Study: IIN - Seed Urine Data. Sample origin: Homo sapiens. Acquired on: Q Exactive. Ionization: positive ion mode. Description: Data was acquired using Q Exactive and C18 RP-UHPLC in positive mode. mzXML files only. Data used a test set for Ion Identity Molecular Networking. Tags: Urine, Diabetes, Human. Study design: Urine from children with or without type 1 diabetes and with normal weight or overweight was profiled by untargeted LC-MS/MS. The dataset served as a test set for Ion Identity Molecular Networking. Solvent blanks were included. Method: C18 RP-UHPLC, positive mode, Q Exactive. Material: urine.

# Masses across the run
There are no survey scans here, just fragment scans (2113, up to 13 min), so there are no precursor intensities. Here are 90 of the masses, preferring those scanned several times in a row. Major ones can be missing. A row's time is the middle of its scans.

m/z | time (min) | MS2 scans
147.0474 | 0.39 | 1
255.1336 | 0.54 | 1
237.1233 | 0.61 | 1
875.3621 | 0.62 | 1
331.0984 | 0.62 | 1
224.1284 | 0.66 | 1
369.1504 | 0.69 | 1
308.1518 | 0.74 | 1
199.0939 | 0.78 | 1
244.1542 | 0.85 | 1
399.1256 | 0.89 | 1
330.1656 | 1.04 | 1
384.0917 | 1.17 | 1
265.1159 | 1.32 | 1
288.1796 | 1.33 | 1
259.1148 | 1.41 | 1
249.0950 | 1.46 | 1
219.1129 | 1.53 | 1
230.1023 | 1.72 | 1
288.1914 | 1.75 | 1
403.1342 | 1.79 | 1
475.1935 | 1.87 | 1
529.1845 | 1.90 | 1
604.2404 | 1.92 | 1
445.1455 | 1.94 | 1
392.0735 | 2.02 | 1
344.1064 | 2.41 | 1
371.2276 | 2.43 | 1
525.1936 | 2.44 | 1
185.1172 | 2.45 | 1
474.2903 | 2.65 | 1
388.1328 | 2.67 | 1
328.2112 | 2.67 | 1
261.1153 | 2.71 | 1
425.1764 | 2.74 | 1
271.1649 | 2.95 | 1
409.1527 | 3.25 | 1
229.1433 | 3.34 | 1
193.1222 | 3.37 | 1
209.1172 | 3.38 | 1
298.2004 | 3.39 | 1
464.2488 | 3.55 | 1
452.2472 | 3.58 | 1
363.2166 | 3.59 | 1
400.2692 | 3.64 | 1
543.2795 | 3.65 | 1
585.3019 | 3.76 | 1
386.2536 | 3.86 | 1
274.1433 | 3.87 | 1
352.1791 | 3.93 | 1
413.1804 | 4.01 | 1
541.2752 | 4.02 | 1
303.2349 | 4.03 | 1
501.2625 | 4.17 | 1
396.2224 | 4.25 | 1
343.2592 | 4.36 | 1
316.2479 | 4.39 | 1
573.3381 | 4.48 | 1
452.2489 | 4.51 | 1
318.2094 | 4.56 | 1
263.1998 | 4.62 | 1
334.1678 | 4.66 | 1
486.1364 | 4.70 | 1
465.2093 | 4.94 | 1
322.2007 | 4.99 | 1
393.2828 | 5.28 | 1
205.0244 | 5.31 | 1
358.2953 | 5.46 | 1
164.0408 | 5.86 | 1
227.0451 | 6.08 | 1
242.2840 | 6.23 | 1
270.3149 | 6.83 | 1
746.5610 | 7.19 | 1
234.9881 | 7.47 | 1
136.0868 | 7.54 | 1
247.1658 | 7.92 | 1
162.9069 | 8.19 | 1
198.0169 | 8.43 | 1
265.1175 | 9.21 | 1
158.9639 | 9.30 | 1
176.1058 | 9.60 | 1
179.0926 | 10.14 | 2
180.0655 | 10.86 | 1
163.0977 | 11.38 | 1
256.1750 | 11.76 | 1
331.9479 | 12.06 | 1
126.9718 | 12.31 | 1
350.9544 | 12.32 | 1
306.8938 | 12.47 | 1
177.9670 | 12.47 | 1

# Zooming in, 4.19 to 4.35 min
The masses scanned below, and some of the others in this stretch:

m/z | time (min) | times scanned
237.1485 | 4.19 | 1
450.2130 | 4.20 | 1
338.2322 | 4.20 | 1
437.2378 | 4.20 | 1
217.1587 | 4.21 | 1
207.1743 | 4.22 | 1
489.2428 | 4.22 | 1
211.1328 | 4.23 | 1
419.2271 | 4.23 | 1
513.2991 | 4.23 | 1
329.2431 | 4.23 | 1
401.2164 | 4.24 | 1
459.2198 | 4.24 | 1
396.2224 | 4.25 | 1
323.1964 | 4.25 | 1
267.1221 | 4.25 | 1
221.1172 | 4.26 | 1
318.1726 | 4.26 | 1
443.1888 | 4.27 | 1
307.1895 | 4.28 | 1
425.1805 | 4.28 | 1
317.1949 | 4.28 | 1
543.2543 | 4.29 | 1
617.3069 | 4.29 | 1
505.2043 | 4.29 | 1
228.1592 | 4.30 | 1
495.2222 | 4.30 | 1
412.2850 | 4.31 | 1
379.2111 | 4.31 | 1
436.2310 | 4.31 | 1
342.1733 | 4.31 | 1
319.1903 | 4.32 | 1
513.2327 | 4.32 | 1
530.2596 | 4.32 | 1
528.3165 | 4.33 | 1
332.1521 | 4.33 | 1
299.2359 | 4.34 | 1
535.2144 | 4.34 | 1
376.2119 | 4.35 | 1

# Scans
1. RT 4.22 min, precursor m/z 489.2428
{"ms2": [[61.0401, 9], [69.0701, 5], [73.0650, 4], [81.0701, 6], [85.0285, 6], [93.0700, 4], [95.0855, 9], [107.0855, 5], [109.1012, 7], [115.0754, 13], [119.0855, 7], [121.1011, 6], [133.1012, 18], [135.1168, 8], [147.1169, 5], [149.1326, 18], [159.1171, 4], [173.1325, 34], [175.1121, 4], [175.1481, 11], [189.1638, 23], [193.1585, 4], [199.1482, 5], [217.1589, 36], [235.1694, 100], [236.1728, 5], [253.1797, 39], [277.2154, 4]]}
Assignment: Fragments with one fitting formula: 173.1325 C13H17+, 149.1326 C11H17+, 133.1012 C10H13+, 115.0754 C6H11O2+, 95.0855 C7H11+. Ranked ion formulas (unconfirmed): C34H33O3+, score 0.36; C22H37N2O10+, score 0.18.

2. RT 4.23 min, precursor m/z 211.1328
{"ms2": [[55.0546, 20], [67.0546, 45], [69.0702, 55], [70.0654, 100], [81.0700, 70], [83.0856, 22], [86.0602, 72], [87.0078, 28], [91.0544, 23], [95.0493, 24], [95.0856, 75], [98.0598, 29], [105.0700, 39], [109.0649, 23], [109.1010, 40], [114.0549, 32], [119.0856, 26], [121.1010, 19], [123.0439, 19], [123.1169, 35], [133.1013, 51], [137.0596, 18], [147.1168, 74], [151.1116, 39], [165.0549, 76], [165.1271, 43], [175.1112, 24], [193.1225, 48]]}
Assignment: Mass differences fit H2O to 193.1225, CH2O2 to 165.1271, C2H4O2 to 151.1116, CH2O2 + H2O to 147.1168. Fragments with one fitting formula: 147.1168 C11H15+, 133.1013 C10H13+, 95.0856 C7H11+, 81.0700 C6H9+, 69.0702 C5H9+.

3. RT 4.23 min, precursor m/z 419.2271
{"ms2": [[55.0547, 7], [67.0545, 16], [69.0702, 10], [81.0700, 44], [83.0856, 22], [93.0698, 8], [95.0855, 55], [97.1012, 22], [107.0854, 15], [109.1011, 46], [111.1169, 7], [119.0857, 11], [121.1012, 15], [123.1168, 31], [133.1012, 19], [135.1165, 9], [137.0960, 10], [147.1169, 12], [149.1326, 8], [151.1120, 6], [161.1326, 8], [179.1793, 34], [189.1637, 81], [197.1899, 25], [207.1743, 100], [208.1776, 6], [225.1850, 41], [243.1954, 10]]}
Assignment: Ion C20H35O9+, likely [M+H]+ of C20H34O9; structure open. Confidence 0.86.

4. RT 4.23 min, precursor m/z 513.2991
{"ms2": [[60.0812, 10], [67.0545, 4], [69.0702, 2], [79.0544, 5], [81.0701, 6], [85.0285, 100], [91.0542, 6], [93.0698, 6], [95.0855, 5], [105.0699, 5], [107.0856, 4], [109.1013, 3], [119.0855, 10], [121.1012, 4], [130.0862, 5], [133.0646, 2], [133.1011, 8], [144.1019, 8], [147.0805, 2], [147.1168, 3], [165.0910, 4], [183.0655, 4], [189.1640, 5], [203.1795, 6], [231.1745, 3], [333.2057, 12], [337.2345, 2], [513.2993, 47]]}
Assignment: Fragments with one fitting formula: 144.1019 C7H14NO2+, 133.1011 C10H13+, 119.0855 C9H11+, 85.0285 C4H5O2+, 60.0812 C3H10N+. Ranked ion formulas (unconfirmed): C26H45N2O6S+, score 0.49.

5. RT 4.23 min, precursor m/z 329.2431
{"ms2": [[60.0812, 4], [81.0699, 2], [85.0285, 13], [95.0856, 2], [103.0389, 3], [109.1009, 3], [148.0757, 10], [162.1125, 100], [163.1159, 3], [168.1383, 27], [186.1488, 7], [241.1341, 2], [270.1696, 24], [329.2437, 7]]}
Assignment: Mass differences fit C3H9N to 270.1696. Best ion formula, uncertain: C17H33N2O4+. Confidence 0.68.
Candidates for C17H32N2O4 [M+H]+, with the chance of each: C[N+](C)(C)CC(CC(=O)[O-])OC(=O)CC1(CCN)CCCCC1 (in silico): 0.09; CCCCCCCC(=N)CC(=O)OC(CC(=O)[O-])C[N+](C)(C)C (in silico): 0.05; something else: 0.86

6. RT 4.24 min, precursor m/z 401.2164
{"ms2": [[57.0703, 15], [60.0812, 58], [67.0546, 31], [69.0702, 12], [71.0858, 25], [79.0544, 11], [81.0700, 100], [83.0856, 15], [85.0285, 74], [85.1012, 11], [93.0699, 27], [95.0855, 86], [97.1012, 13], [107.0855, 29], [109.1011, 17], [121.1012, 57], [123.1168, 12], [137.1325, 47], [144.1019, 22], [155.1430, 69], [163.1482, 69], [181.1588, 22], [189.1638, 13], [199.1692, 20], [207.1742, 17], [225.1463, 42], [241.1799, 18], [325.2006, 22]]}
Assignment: Best ion formula, uncertain: C20H33O8+. Another ion of the same compound would help confirm this. Confidence 0.55.

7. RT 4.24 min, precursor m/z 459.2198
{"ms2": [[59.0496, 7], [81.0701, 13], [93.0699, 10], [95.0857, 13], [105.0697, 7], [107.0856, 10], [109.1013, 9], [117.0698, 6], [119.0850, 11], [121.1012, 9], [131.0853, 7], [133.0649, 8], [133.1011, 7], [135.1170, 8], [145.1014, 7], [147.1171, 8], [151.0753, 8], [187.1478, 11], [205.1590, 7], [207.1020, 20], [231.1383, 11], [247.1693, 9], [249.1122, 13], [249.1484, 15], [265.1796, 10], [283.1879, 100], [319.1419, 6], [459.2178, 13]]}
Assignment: Mass differences fit C6H8O6 to 283.1879. Ion C20H36NaO10+, likely [M+Na]+ of C20H36O10; structure open. A better scan would help confirm this. Confidence 0.77.

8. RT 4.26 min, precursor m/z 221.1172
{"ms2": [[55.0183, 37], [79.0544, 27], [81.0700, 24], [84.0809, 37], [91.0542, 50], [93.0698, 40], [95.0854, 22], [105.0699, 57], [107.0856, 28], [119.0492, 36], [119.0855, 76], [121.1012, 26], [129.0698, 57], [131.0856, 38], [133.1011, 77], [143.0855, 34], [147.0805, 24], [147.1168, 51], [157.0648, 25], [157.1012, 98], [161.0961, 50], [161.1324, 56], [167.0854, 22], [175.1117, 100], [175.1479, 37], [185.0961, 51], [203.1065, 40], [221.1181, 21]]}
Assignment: Mass differences fit 2 H2O to 185.0961, CH2O2 to 175.1117, CH2O2 + H2O to 157.1012, C2H2O3 to 147.1168. Fragments with one fitting formula: 157.1012 C12H13+, 133.1011 C10H13+, 129.0698 C10H9+, 119.0855 C9H11+, 105.0699 C8H9+.

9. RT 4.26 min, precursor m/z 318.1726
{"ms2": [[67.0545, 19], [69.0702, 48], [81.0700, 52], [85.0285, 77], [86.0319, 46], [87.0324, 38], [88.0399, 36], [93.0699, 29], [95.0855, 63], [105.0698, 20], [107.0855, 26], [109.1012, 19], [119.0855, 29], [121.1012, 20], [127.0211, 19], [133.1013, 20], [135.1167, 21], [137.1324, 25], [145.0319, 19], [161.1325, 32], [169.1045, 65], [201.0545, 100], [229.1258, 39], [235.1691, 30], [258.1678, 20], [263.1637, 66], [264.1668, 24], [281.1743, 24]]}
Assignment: Composition C15H28NO4S+; not identified further. Confidence 0.93. Likely class: Carboxylic acids and derivatives. A better scan would help confirm this.

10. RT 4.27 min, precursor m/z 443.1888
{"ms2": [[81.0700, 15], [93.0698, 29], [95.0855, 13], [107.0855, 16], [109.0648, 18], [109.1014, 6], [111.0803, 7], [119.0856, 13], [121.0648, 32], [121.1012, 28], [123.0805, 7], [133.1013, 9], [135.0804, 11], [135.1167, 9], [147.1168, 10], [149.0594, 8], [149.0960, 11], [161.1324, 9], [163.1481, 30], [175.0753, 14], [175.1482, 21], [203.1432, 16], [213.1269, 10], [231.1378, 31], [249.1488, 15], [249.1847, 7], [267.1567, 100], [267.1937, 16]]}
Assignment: Mass differences fit C6H8O6 to 267.1567. Fragments with one fitting formula: 163.1481 C12H19+, 121.1012 C9H13+, 121.0648 C8H9O+, 109.0648 C7H9O+, 93.0698 C7H9+. Ranked ion formulas (unconfirmed): C19H32NaO10+, score 0.41.

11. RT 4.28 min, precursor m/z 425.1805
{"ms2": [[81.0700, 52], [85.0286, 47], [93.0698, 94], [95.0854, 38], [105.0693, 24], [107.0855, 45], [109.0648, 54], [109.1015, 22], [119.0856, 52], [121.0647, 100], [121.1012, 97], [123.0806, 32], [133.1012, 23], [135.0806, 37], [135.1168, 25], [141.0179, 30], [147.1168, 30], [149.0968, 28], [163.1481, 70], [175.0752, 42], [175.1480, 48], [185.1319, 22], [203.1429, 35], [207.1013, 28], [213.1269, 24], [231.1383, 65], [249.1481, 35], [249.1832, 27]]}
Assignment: Mass differences fit C6H8O6 to 249.1481. Best ion formula, uncertain: C21H29O9+. Confidence 0.89.

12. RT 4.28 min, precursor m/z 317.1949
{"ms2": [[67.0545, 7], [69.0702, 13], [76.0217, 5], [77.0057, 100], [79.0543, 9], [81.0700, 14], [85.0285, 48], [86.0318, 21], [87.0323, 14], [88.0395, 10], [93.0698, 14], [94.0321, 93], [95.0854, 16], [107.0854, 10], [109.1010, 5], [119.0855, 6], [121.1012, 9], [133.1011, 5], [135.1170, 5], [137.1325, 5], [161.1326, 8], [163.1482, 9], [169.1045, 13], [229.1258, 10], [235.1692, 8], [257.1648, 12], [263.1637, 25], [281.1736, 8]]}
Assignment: Mass differences fit 3 H2O to 263.1637. Best ion formula, uncertain: C16H29O6+. A better scan would help confirm this. Much of the strong signal is not assigned to this ion.

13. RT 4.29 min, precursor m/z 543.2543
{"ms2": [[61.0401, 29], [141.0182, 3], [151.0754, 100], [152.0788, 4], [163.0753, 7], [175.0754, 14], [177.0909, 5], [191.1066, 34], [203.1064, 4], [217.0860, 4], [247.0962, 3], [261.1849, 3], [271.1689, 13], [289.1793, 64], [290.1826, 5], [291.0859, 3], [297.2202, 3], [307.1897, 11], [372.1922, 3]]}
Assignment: Ranked ion formulas (unconfirmed): C25H39N2O11+, score 0.50.

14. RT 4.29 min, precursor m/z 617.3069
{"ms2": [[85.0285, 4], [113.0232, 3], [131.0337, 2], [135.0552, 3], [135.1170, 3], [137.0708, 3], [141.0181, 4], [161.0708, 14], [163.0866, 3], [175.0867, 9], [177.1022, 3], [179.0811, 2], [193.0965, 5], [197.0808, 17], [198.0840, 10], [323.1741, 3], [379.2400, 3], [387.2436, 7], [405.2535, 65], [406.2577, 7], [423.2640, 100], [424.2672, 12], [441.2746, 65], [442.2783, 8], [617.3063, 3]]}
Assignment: Mass differences fit C6H8O6 to 441.2746. Best ion formula, uncertain: C32H45N2O10+. Confidence 0.55.

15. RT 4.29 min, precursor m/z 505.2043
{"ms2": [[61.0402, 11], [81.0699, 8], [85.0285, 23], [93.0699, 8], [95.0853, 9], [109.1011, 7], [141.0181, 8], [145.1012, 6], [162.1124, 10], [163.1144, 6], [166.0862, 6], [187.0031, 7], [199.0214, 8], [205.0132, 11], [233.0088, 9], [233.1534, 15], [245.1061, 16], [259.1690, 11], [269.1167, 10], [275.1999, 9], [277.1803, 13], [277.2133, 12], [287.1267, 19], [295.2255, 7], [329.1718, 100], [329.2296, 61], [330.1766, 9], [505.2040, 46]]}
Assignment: Mass differences fit C6H8O6 to 329.1718. Ion C24H34NaO10+, likely [M+Na]+ of C24H34O10; structure open. A better scan would help confirm this. Confidence 0.75.

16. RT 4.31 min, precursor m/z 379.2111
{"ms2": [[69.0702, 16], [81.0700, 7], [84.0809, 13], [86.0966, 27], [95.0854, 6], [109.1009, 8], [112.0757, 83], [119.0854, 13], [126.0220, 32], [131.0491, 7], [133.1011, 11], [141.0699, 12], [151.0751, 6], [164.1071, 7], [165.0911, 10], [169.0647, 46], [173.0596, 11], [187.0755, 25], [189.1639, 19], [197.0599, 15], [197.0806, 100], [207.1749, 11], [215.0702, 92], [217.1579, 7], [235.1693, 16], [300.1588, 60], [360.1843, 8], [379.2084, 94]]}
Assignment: Fragments with one fitting formula: 119.0854 C9H11+, 112.0757 C6H10NO+, 86.0966 C5H12N+, 84.0809 C5H10N+, 69.0702 C5H9+.

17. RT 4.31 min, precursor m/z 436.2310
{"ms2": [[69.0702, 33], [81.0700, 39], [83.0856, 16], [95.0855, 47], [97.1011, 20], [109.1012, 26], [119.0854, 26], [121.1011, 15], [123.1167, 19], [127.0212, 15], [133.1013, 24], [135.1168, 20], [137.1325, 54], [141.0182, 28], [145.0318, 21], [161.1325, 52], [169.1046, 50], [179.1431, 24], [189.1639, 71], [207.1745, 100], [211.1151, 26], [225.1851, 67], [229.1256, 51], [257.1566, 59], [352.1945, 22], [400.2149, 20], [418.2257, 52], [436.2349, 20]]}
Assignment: Fragments with one fitting formula: 161.1325 C12H17+, 137.1325 C10H17+, 95.0855 C7H11+, 81.0700 C6H9+, 69.0702 C5H9+.

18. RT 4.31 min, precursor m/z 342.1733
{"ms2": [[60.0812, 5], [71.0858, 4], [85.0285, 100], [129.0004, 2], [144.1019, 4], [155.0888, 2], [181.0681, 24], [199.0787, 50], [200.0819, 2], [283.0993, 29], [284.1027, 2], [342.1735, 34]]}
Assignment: Mass differences fit C3H9N to 283.0993. Composition C17H28NO4S+; not identified further. A better scan would help confirm this. Confidence 0.91.

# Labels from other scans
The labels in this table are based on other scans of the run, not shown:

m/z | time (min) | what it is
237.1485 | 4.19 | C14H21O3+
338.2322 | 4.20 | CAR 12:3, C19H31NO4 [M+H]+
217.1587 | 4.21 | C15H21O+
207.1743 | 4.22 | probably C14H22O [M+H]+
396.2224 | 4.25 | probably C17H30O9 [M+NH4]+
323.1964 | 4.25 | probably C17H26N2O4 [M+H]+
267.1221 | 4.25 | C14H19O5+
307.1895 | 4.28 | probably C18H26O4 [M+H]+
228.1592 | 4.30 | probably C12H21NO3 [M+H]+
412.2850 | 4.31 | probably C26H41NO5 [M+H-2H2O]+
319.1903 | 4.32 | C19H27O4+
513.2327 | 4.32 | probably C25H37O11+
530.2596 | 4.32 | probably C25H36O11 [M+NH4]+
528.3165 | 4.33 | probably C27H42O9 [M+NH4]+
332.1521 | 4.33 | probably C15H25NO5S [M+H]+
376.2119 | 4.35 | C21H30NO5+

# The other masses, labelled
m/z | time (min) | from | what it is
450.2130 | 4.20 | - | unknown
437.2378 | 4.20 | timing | probably [M+H]+ of the molecule that gives 459.2198 (C20H36O10)
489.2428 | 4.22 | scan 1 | unknown
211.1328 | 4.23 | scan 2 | unknown
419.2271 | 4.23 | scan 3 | probably C20H34O9 [M+H]+
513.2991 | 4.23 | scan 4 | unknown
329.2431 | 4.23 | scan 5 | tentatively C17H33N2O4+
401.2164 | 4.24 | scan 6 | tentatively C20H33O8+
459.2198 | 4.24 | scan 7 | probably C20H36O10 [M+Na]+
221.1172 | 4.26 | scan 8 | unknown
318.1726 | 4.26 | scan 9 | probably C15H28NO4S+
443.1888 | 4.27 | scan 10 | unknown
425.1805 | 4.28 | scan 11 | tentatively C21H29O9+
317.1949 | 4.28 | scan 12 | tentatively C16H29O6+ (the spectrum may be mixed)
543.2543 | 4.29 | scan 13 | unknown
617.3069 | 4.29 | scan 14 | tentatively C32H45N2O10+
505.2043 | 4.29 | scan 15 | probably C24H34O10 [M+Na]+
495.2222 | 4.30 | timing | probably [M+H-H2O]+ of the molecule that gives 530.2596 (C25H36O11)
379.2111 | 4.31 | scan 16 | unknown
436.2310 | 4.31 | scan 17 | unknown
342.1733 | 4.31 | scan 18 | probably C17H28NO4S+
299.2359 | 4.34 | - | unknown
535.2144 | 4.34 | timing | probably [M+Na]+ of the molecule that gives 530.2596 (C25H36O11)

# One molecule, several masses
- At 4.24 min, 2 masses probably come from one molecule, C20H36O10: 459.2198 [M+Na]+ and 437.2378 [M+H]+.
- At 4.32 min, 3 masses probably come from one molecule, C25H36O11: 530.2596 [M+NH4]+, 535.2144 [M+Na]+ and 495.2222 [M+H-H2O]+.